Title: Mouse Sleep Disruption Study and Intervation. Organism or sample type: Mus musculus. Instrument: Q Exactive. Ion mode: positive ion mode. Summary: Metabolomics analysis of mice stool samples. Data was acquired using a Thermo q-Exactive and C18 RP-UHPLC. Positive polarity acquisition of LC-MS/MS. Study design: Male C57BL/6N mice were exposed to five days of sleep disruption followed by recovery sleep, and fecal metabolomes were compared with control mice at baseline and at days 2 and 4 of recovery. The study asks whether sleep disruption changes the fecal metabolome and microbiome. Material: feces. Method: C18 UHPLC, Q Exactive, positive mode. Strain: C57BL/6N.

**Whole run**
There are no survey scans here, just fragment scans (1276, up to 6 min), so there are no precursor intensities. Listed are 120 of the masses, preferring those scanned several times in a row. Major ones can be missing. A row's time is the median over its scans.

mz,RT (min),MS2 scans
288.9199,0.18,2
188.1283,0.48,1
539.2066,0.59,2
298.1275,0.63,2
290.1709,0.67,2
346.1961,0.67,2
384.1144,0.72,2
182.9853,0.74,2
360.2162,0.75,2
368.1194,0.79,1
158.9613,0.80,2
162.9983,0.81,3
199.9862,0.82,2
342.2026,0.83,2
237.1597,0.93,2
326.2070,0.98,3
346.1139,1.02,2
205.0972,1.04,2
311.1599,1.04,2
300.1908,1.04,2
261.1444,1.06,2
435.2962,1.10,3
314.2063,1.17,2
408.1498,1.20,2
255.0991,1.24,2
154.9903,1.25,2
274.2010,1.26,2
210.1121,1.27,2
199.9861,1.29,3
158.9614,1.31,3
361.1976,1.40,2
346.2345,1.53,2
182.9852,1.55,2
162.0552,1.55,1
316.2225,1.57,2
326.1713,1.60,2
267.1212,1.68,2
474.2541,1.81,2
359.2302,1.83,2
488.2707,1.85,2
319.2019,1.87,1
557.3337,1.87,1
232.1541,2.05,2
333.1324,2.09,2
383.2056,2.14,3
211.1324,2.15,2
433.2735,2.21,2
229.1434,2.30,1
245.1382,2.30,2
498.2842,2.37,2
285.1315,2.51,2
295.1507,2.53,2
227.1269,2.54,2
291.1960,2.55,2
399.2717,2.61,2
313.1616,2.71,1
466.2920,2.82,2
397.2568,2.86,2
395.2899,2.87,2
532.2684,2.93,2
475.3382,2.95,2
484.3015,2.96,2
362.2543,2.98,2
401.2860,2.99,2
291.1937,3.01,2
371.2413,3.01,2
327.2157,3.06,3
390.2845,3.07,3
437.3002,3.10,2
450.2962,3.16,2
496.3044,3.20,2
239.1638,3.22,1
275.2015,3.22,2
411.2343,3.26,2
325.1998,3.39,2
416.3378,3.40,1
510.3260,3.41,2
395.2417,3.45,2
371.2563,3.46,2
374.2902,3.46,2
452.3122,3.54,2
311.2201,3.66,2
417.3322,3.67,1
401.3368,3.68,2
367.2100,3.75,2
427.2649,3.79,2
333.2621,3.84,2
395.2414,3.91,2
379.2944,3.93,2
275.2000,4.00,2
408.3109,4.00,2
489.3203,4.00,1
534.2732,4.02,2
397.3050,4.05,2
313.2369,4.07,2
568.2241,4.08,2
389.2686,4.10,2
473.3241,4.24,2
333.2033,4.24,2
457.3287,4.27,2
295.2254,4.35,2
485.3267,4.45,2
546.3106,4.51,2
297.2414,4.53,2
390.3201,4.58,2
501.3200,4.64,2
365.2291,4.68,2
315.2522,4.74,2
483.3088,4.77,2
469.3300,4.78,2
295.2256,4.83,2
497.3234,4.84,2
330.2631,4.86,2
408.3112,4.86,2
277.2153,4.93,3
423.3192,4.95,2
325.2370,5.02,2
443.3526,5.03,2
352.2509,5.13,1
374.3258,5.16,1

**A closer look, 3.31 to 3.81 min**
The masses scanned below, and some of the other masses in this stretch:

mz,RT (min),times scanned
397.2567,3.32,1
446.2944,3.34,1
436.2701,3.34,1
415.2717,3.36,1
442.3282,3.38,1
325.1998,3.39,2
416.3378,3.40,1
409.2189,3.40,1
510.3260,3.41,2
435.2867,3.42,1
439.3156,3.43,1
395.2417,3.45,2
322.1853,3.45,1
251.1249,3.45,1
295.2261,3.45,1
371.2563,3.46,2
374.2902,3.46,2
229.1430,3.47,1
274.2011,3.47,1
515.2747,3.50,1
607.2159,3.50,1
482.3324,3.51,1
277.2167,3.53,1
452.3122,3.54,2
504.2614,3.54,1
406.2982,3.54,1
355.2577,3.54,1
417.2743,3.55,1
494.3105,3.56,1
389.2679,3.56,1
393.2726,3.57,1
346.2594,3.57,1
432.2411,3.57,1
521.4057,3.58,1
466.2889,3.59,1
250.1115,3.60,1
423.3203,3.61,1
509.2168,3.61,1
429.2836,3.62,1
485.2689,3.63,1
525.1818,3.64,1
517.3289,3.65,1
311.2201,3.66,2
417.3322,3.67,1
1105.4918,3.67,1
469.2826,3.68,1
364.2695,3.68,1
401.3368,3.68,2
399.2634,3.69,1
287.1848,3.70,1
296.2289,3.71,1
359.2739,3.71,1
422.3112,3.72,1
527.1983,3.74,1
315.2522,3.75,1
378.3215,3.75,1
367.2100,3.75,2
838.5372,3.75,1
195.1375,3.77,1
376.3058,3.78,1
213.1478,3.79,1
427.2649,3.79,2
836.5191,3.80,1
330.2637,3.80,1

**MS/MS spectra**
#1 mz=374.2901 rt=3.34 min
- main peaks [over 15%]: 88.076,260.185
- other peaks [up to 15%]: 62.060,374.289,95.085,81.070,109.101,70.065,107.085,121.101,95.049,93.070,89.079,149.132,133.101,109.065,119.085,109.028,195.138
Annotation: Likely formula C20H39NO5 ([M+H]+, ion C20H40NO5+). A better scan would help confirm this. Confidence 0.75.
Fragment ions:
62.060: C2H8NO+
70.065: C4H8N+
81.070: C6H9+
88.076: C4H10NO+
93.070: C7H9+
95.049: C6H7O+
95.085: C7H11+
107.085: C8H11+
109.028: C6H5O2+
109.065: C7H9O+
109.101: C8H13+
119.085: C9H11+
133.101: C10H13+
149.132: C11H17+
195.138: C12H19O2+
260.185: C13H26NO4+ (C7H14O lost)
374.289: precursor

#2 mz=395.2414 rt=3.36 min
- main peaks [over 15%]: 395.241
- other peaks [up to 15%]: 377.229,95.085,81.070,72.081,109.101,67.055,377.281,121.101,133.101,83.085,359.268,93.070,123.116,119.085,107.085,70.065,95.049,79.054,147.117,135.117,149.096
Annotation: Losses from the precursor: H2O to 377.229. By mass alone: 147.117 C11H15+, 135.117 C10H15+, 119.085 C9H11+, 109.101 C8H13+, 95.085 C7H11+, 93.070 C7H9+, 83.085 C6H11+, 81.070 C6H9+, 79.054 C6H7+, 72.081 C4H10N+, 70.065 C4H8N+, 67.055 C5H7+.

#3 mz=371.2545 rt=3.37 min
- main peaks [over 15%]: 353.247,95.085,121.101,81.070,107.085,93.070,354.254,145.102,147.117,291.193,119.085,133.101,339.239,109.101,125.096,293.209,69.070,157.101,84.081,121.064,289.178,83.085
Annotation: Losses from the precursor: C6H6 to 293.209. By mass alone: 147.117 C11H15+, 145.102 C11H13+, 133.101 C10H13+, 109.101 C8H13+, 107.085 C8H11+, 95.085 C7H11+, 84.081 C5H10N+, 83.085 C6H11+, 81.070 C6H9+, 69.070 C5H9+.

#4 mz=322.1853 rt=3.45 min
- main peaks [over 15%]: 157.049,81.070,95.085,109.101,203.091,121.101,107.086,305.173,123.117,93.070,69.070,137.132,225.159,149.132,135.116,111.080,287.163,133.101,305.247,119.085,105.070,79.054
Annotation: Tentative composition C14H28NO7+. Confidence 0.54.
Fragment ions:
69.070: C5H9+
79.054: C6H7+
81.070: C6H9+
93.070: C7H9+
95.085: C7H11+
105.070: C8H9+
107.086: C8H11+
109.101: C8H13+
111.080: C7H11O+
119.085: C9H11+
123.117: C9H15+ (C5H13NO7 lost)
133.101: C10H13+
135.116: C10H15+
137.132: C10H17+ (C4H11NO7 lost)
149.132: C11H17+
157.049: C7H9O4+
203.091: C9H15O5+ (C5H13NO2 lost)

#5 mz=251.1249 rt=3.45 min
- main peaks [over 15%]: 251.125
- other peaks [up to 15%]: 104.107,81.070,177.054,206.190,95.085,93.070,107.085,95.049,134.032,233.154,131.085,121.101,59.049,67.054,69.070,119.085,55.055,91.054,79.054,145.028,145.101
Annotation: Composition C12H20NaO4+; not identified further. Another ion of the same compound would help confirm this.

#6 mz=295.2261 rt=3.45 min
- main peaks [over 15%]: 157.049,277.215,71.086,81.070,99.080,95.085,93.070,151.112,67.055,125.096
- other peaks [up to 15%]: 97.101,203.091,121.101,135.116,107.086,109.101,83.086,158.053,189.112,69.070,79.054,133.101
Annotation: Tentative composition C18H31O3+. Confidence 0.80.
Fragment ions:
67.055: C5H7+
69.070: C5H9+
71.086: C5H11+
79.054: C6H7+
81.070: C6H9+
83.086: C6H11+
93.070: C7H9+
95.085: C7H11+
97.101: C7H13+ (C11H18O3 lost)
99.080: C6H11O+ (C12H20O2 lost)
107.086: C8H11+ (C10H20O3 lost)
109.101: C8H13+ (C10H18O3 lost)
125.096: C8H13O+ (C10H18O2 lost)
133.101: C10H13+ (C8H18O3 lost)
135.116: C10H15+ (C8H16O3 lost)
151.112: C10H15O+ (C8H16O2 lost)
277.215: C18H29O2+ (H2O lost)

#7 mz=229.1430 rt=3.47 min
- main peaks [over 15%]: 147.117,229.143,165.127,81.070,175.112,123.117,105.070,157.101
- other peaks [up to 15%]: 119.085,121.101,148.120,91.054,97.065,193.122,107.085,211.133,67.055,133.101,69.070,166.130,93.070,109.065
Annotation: Level 3: C12H20O4 | [M+H]+ | FA 12:2;O2 or isomer. The places of the oxygens and of any double bond are not determined. Compound class: fatty acid.
Fragment ions:
67.055: C5H7+ (C7H14O4 lost)
69.070: C5H9+ (C7H12O4 lost)
81.070: C6H9+ (C6H12O4 lost)
91.054: C7H7+
93.070: C7H9+ (C5H12O4 lost)
97.065: C6H9O+ (C6H12O3 lost)
105.070: C8H9+
107.085: C8H11+ (C4H10O4 lost)
109.065: C7H9O+ (C5H12O3 lost)
119.085: C9H11+
123.117: C9H15+ (C3H6O4 lost)
133.101: C10H13+
147.117: C11H15+
157.101: C12H13+
165.127: C11H17O+ (CH2O2 + H2O lost)
175.112: C12H15O+ (3 H2O lost)
193.122: C12H17O2+ (2 H2O lost)
229.143: precursor

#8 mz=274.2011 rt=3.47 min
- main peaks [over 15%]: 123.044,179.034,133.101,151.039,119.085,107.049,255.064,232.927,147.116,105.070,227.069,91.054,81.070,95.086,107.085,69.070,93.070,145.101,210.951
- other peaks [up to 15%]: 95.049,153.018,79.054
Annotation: Composition C14H28NO4+; not identified further. A better scan would help confirm this. Confidence 0.90.
Fragment ions:
69.070: C5H9+
79.054: C6H7+
81.070: C6H9+ (C8H19NO4 lost)
91.054: C7H7+
93.070: C7H9+
95.049: C6H7O+
95.086: C7H11+ (C7H17NO4 lost)
105.070: C8H9+
107.049: C7H7O+
107.085: C8H11+
119.085: C9H11+
123.044: C7H7O2+
133.101: C10H13+
145.101: C11H13+
147.116: C11H15+

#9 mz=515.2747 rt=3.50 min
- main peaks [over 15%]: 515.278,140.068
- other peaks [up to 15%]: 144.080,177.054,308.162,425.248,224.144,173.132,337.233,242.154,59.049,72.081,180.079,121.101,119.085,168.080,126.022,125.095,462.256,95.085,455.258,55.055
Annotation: By mass alone: 119.085 C9H11+, 72.081 C4H10N+, 59.049 C3H7O+, 55.055 C4H7+.

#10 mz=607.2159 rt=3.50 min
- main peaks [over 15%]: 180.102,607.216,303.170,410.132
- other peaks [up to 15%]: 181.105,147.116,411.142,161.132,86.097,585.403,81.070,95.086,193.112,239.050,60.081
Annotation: Tentative composition C31H36NaO11+. A better scan would help confirm this.

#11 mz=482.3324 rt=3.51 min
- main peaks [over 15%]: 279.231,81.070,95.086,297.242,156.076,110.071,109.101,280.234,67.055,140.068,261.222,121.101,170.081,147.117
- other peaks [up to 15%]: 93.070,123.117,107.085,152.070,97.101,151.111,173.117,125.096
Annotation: By mass alone: 147.117 C11H15+, 123.117 C9H15+, 109.101 C8H13+, 107.085 C8H11+, 97.101 C7H13+, 95.086 C7H11+, 93.070 C7H9+, 81.070 C6H9+, 67.055 C5H7+.

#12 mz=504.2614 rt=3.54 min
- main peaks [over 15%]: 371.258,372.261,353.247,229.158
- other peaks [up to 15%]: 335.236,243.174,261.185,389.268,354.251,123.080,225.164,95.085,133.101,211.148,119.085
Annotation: Composition C24H42NO8S+; not identified further. Much of the strong signal is not assigned to this ion.

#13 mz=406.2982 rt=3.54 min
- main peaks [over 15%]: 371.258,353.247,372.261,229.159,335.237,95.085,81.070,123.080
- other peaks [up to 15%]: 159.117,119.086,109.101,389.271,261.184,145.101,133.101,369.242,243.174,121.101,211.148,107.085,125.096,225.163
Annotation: Likely formula C24H36O4 ([M+NH4]+, ion C24H40NO4+). Confidence 0.89. Class: Steroids and steroid derivatives. A better scan would help confirm this.
Structure candidates for C24H36O4 [M+NH4]+, most likely first:
3,12-Diketocholanic acid, CC(CCC(=O)O)C1CCC2C3CCC4CC(=O)CCC4(C)C3CC(=O)C12C: 0.39
3,6-Diketocholanic acid, CC(CCC(=O)O)C1CCC2C3CC(=O)C4CC(=O)CCC4(C)C3CCC12C: 0.05
other: 0.56
Fragment ions:
81.070: C6H9+
95.085: C7H11+
107.085: C8H11+
109.101: C8H13+
119.086: C9H11+
123.080: C8H11O+
125.096: C8H13O+
133.101: C10H13+
145.101: C11H13+
159.117: C12H15+
211.148: C16H19+
229.159: C16H21O+ (C8H19NO3 lost)
243.174: C17H23O+ (C7H17NO3 lost)
261.184: C17H25O2+ (C7H15NO2 lost)
335.237: C24H31O+
353.247: C24H33O2+ (2 H2O + NH3 lost)
371.258: C24H35O3+ (H2O + NH3 lost)
389.271: C24H37O4+ (NH3 lost)

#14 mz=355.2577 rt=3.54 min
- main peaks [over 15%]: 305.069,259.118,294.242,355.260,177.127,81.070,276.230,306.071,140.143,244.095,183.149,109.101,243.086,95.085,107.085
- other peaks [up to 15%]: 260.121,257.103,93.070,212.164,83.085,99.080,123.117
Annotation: Likely formula C19H34N2O4 ([M+H]+, ion C19H35N2O4+). A better scan would help confirm this. Confidence 0.73.
Fragment ions:
81.070: C6H9+
83.085: C6H11+
93.070: C7H9+
95.085: C7H11+
99.080: C6H11O+
107.085: C8H11+
109.101: C8H13+
123.117: C9H15+
140.143: C9H18N+
177.127: C12H17O+ (C7H18N2O3 lost)
183.149: C10H19N2O+ (C9H16O3 lost)
212.164: C12H22NO2+ (C7H13NO2 lost)
276.230: C18H30NO+ (CH5NO3 lost)
294.242: C18H32NO2+ (CH3NO2 lost)
355.260: precursor

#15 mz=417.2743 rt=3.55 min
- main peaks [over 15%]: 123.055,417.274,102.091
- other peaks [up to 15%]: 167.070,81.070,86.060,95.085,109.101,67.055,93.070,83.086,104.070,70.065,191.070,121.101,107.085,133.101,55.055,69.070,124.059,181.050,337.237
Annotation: Tentative composition C22H38N2NaO4+. Another ion of the same compound would help confirm this. Confidence 0.69.
Fragment ions:
55.055: C4H7+
67.055: C5H7+
69.070: C5H9+
70.065: C4H8N+
81.070: C6H9+
83.086: C6H11+
86.060: C4H8NO+
93.070: C7H9+
95.085: C7H11+
102.091: C5H12NO+
104.070: C4H10NO2+
107.085: C8H11+
109.101: C8H13+
123.055: C6H7N2O+
133.101: C10H13+
167.070: C9H11O3+
181.050: C9H9O4+
191.070: C11H11O3+
417.274: precursor

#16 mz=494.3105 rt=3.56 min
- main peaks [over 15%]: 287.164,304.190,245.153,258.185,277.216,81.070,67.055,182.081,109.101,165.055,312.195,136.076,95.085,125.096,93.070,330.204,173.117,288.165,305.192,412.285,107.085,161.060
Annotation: Likely formula C27H43NO7 ([M+H]+, ion C27H44NO7+). Confidence 0.87.
Fragment ions:
67.055: C5H7+
81.070: C6H9+
93.070: C7H9+
95.085: C7H11+
107.085: C8H11+
109.101: C8H13+
125.096: C8H13O+
136.076: C8H10NO+
161.060: C10H9O2+
165.055: C9H9O3+
173.117: C9H17O3+
182.081: C9H12NO3+
245.153: C16H21O2+
258.185: C17H24NO+
277.216: C18H29O2+
287.164: C18H23O3+
304.190: C18H26NO3+ (C9H18O4 lost)
330.204: C20H28NO3+ (C7H16O4 lost)
412.285: C26H38NO3+

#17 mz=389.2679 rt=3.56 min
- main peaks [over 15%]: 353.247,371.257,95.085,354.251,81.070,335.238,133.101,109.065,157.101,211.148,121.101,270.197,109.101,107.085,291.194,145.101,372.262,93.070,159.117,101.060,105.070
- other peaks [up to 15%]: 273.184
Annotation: Likely formula C24H40O6 ([M+H-2H2O]+, ion C24H37O4+). Confidence 0.78. Class: Steroids and steroid derivatives.
Structure candidates, most likely first:
3beta,7alpha,12alpha-Trihydroxychol-5-en-24-oic Acid, CC(CCC(=O)O)C1CCC2C3C(O)C=C4CC(O)CCC4(C)C3CC(O)C12C as [M+H-H2O]+: 0.11
CC(CCC(=O)O)C1CCC2C3C(O)C(O)C4CC(O)CCC4(C)C3CC(O)C12C as [M+H-2H2O]+: 0.05
CC(CCC(=O)O)C1CCC2C3C(=O)C(O)C4CC(O)CCC4(C)C3CCC12C as [M+H-H2O]+: 0.04
other: 0.80
Fragment ions:
81.070: C6H9+
93.070: C7H9+
95.085: C7H11+
101.060: C5H9O2+
105.070: C8H9+
107.085: C8H11+
109.065: C7H9O+
109.101: C8H13+
133.101: C10H13+
145.101: C11H13+
157.101: C12H13+
159.117: C12H15+
211.148: C16H19+ (C8H18O4 lost)
273.184: C18H25O2+ (C6H12O2 lost)
291.194: C18H27O3+ (C6H10O lost)
335.238: C24H31O+ (3 H2O lost)
353.247: C24H33O2+ (2 H2O lost)
371.257: C24H35O3+ (H2O lost)

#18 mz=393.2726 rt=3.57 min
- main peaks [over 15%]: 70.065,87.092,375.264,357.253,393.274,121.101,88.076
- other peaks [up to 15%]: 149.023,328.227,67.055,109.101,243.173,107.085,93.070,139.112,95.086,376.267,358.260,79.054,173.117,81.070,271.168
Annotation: Likely formula C22H36N2O4 ([M+H]+, ion C22H37N2O4+). Confidence 0.83.
Fragment ions:
67.055: C5H7+
70.065: C4H8N+
79.054: C6H7+
81.070: C6H9+
87.092: C4H11N2+
88.076: C4H10NO+
93.070: C7H9+
95.086: C7H11+
107.085: C8H11+
109.101: C8H13+
139.112: C9H15O+
149.023: C8H5O3+
173.117: C9H17O3+
243.173: C17H23O+ (C5H14N2O3 lost)
328.227: C21H30NO2+
357.253: C22H33N2O2+ (2 H2O lost)
375.264: C22H35N2O3+ (H2O lost)
393.274: precursor

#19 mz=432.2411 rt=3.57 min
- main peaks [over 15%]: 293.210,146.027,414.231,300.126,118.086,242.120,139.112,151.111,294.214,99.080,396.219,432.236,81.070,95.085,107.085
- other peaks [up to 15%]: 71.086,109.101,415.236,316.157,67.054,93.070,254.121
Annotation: Tentative composition C21H38NO6S+. A better scan would help confirm this. Confidence 0.72.
Fragment ions:
67.054: C5H7+
71.086: C5H11+
81.070: C6H9+
93.070: C7H9+
95.085: C7H11+
99.080: C6H11O+
107.085: C8H11+
109.101: C8H13+
118.086: C5H12NO2+
139.112: C9H15O+
146.027: C5H8NO2S+
151.111: C10H15O+
242.120: C12H20NO2S+ (C9H18O4 lost)
254.121: C13H20NO2S+ (C8H18O4 lost)
293.210: C18H29O3+ (C3H9NO3S lost)
300.126: C14H22NO4S+ (C7H16O2 lost)
316.157: C15H26NO4S+ (C6H12O2 lost)
396.219: C21H34NO4S+ (2 H2O lost)
414.231: C21H36NO5S+ (H2O lost)
432.236: precursor

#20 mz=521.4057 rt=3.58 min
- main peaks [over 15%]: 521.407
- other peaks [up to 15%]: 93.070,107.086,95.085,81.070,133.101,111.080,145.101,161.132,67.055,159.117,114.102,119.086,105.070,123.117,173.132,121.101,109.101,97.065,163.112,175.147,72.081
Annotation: Composition C29H53N4O4+; not identified further. Confidence 0.97. Class: Steroids and steroid derivatives. A better scan would help confirm this.
Fragment ions:
67.055: C5H7+
72.081: C4H10N+
81.070: C6H9+
93.070: C7H9+
95.085: C7H11+
97.065: C6H9O+
105.070: C8H9+
107.086: C8H11+
109.101: C8H13+
111.080: C7H11O+
114.102: C5H12N3+
119.086: C9H11+
123.117: C9H15+
133.101: C10H13+
145.101: C11H13+
159.117: C12H15+
161.132: C12H17+
163.112: C11H15O+
173.132: C13H17+
175.147: C13H19+
521.407: precursor

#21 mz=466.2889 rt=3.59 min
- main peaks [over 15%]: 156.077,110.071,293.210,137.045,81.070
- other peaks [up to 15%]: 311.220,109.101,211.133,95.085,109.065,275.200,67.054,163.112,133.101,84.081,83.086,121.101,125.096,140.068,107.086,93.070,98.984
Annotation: Tentative composition C24H40N3O6+. Confidence 0.53.
Fragment ions:
67.054: C5H7+
81.070: C6H9+
83.086: C6H11+
84.081: C5H10N+
93.070: C7H9+
95.085: C7H11+
107.086: C8H11+
109.065: C7H9O+
109.101: C8H13+
110.071: C5H8N3+
125.096: C8H13O+
133.101: C10H13+
137.045: C4H9O5+
156.077: C6H10N3O2+
163.112: C11H15O+
211.133: C12H19O3+
275.200: C18H27O2+ (C6H13N3O4 lost)
293.210: C18H29O3+ (C6H11N3O3 lost)
311.220: C18H31O4+ (C6H9N3O2 lost)

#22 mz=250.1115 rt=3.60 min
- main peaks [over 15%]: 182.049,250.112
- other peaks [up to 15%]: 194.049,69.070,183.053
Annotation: Tentatively N-(3-methylbut-2-enyl)-2-methylsulfanyl-7H-purin-6-amine, CSc1nc(NCC=C(C)C)c2[nH]cnc2n1 (C11H15N5S, [M+H]+). Confidence 0.62.
Structure candidates for C11H15N5S [M+H]+, most likely first:
N-(3-methylbut-2-enyl)-2-methylsulfanyl-7H-purin-6-amine, CSc1nc(NCC=C(C)C)c2[nH]cnc2n1: 0.62
other: 0.38
Fragment ions:
69.070: C5H9+ (C6H7N5S lost)
182.049: C6H8N5S+ (C5H8 lost)
194.049: C7H8N5S+ (C4H8 lost)
250.112: precursor

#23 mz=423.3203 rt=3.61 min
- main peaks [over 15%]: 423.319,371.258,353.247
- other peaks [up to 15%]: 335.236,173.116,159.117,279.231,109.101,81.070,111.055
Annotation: Tentative composition C24H43N2O4+. Another ion of the same compound would help confirm this.

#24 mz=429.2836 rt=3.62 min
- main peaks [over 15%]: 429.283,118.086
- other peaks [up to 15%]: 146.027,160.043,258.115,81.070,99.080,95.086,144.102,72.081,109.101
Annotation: By mass alone: 118.086 C5H12NO2+, 109.101 C8H13+, 95.086 C7H11+, 81.070 C6H9+, 72.081 C4H10N+.

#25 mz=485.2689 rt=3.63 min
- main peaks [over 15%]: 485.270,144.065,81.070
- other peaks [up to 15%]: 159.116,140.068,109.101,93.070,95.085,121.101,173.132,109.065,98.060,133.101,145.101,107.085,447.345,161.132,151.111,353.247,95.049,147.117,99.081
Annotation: By mass alone: 147.117 C11H15+, 145.101 C11H13+, 107.085 C8H11+, 95.085 C7H11+, 93.070 C7H9+, 81.070 C6H9+.

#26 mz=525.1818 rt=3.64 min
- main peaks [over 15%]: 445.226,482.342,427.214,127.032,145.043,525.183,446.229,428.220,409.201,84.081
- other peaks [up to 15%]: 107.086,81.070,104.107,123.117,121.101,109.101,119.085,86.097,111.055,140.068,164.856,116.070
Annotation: Losses from the precursor: SO3 to 445.226. By mass alone: 123.117 C9H15+, 116.070 C5H10NO2+, 109.101 C8H13+, 107.086 C8H11+, 104.107 C5H14NO+, 86.097 C5H12N+, 84.081 C5H10N+, 81.070 C6H9+.

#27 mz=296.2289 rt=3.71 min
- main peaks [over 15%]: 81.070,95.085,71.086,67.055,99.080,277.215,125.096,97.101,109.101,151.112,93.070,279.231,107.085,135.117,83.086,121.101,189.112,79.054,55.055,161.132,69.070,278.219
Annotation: Likely formula C18H30O3 ([M+H]+, ion C18H31O3+). What was isolated is the M+1 isotope of that ion. Confidence 0.79.

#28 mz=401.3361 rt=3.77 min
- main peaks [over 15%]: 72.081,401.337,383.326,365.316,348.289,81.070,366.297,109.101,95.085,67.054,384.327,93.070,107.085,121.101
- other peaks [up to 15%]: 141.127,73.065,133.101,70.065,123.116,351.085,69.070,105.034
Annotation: Likely formula C22H44N2O4 ([M+H]+, ion C22H45N2O4+). Confidence 0.92.
Fragment ions:
67.054: C5H7+
69.070: C5H9+
70.065: C4H8N+
72.081: C4H10N+
73.065: C4H9O+
81.070: C6H9+
93.070: C7H9+
95.085: C7H11+
105.034: C7H5O+
107.085: C8H11+
109.101: C8H13+
123.116: C9H15+
133.101: C10H13+
141.127: C9H17O+
348.289: C22H38NO2+ (2 H2O + NH3 lost)
365.316: C22H41N2O2+ (2 H2O lost)
366.297: C22H40NO3+ (H2O + NH3 lost)
383.326: C22H43N2O3+ (H2O lost)
401.337: precursor

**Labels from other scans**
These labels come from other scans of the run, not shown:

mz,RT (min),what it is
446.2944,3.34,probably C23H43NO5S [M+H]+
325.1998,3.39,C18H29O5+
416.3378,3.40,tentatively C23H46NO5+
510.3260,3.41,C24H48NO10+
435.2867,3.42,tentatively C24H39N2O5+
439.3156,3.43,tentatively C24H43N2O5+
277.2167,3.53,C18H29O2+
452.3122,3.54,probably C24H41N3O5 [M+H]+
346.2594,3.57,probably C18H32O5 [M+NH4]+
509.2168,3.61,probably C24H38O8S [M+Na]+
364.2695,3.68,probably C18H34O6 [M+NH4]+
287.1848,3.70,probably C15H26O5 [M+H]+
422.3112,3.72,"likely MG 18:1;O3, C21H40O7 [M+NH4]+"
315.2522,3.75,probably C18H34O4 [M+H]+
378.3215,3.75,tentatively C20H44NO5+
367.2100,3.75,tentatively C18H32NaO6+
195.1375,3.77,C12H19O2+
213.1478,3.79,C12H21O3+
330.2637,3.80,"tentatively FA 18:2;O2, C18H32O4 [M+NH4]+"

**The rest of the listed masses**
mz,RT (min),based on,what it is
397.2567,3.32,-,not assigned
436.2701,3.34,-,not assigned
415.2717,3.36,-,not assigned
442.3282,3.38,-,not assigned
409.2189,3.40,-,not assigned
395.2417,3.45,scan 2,not assigned
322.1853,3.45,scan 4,tentatively C14H28NO7+
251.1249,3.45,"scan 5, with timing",probably [M+Na]+ of the molecule that gives 229.1430 (tentatively FA 12:2;O2 or an isomer)
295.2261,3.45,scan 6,tentatively C18H31O3+
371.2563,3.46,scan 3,not assigned
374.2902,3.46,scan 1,probably C20H39NO5 [M+H]+
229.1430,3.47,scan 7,"tentatively FA 12:2;O2 or an isomer, C12H20O4 [M+H]+"
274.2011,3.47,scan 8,probably C14H28NO4+
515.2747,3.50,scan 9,not assigned
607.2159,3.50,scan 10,tentatively C31H36NaO11+
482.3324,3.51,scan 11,not assigned
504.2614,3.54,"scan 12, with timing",probably [M+NH4]+ of the molecule that gives 509.2168 (C24H38O8S)
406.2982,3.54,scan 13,probably C24H36O4 [M+NH4]+
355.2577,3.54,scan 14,probably C19H34N2O4 [M+H]+
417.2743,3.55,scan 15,tentatively C22H38N2NaO4+
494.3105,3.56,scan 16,probably C27H43NO7 [M+H]+
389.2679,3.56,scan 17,probably C24H40O6 [M+H-2H2O]+
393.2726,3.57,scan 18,probably C22H36N2O4 [M+H]+
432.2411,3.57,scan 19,tentatively C21H38NO6S+
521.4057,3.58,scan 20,probably C29H53N4O4+
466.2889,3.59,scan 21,tentatively C24H40N3O6+
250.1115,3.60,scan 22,"tentatively N-(3-methylbut-2-enyl)-2-methylsulfanyl-7H-purin-6-amine, C11H15N5S [M+H]+"
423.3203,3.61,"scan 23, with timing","tentatively C24H43N2O4+, though it may just be [M+Na]+ of the molecule that gives 401.3368 (C22H44N2O4)"
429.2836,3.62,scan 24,not assigned
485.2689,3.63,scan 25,not assigned
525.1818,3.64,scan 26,not assigned
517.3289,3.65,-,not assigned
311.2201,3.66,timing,probably [M+H-2H2O]+ of the molecule that gives 364.2695 (C18H34O6)
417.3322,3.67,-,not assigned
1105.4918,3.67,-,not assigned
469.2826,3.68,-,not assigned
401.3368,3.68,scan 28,probably C22H44N2O4 [M+H]+
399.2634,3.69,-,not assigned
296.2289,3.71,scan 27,perhaps an isotope peak of C18H31O3+
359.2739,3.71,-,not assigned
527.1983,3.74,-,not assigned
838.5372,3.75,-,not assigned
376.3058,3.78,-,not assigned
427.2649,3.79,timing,probably [M+Na]+ of the molecule that gives 422.3112 (likely MG 18:1;O3)
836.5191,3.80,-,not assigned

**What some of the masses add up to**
- At 3.47 min, 2 masses probably come from one molecule, tentatively FA 12:2;O2 or an isomer (C12H20O4): 229.1430 [M+H]+ and 251.1249 [M+Na]+.
- At 3.61 min, 2 masses probably come from one molecule, C24H38O8S: 509.2168 [M+Na]+ and 504.2614 [M+NH4]+.
- At 3.68 min, 2 masses probably come from one molecule, C18H34O6: 364.2695 [M+NH4]+ and 311.2201 [M+H-2H2O]+.
- At 3.72 min, 2 masses probably come from one molecule, likely MG 18:1;O3 (C21H40O7): 422.3112 [M+NH4]+ and 427.2649 [M+Na]+.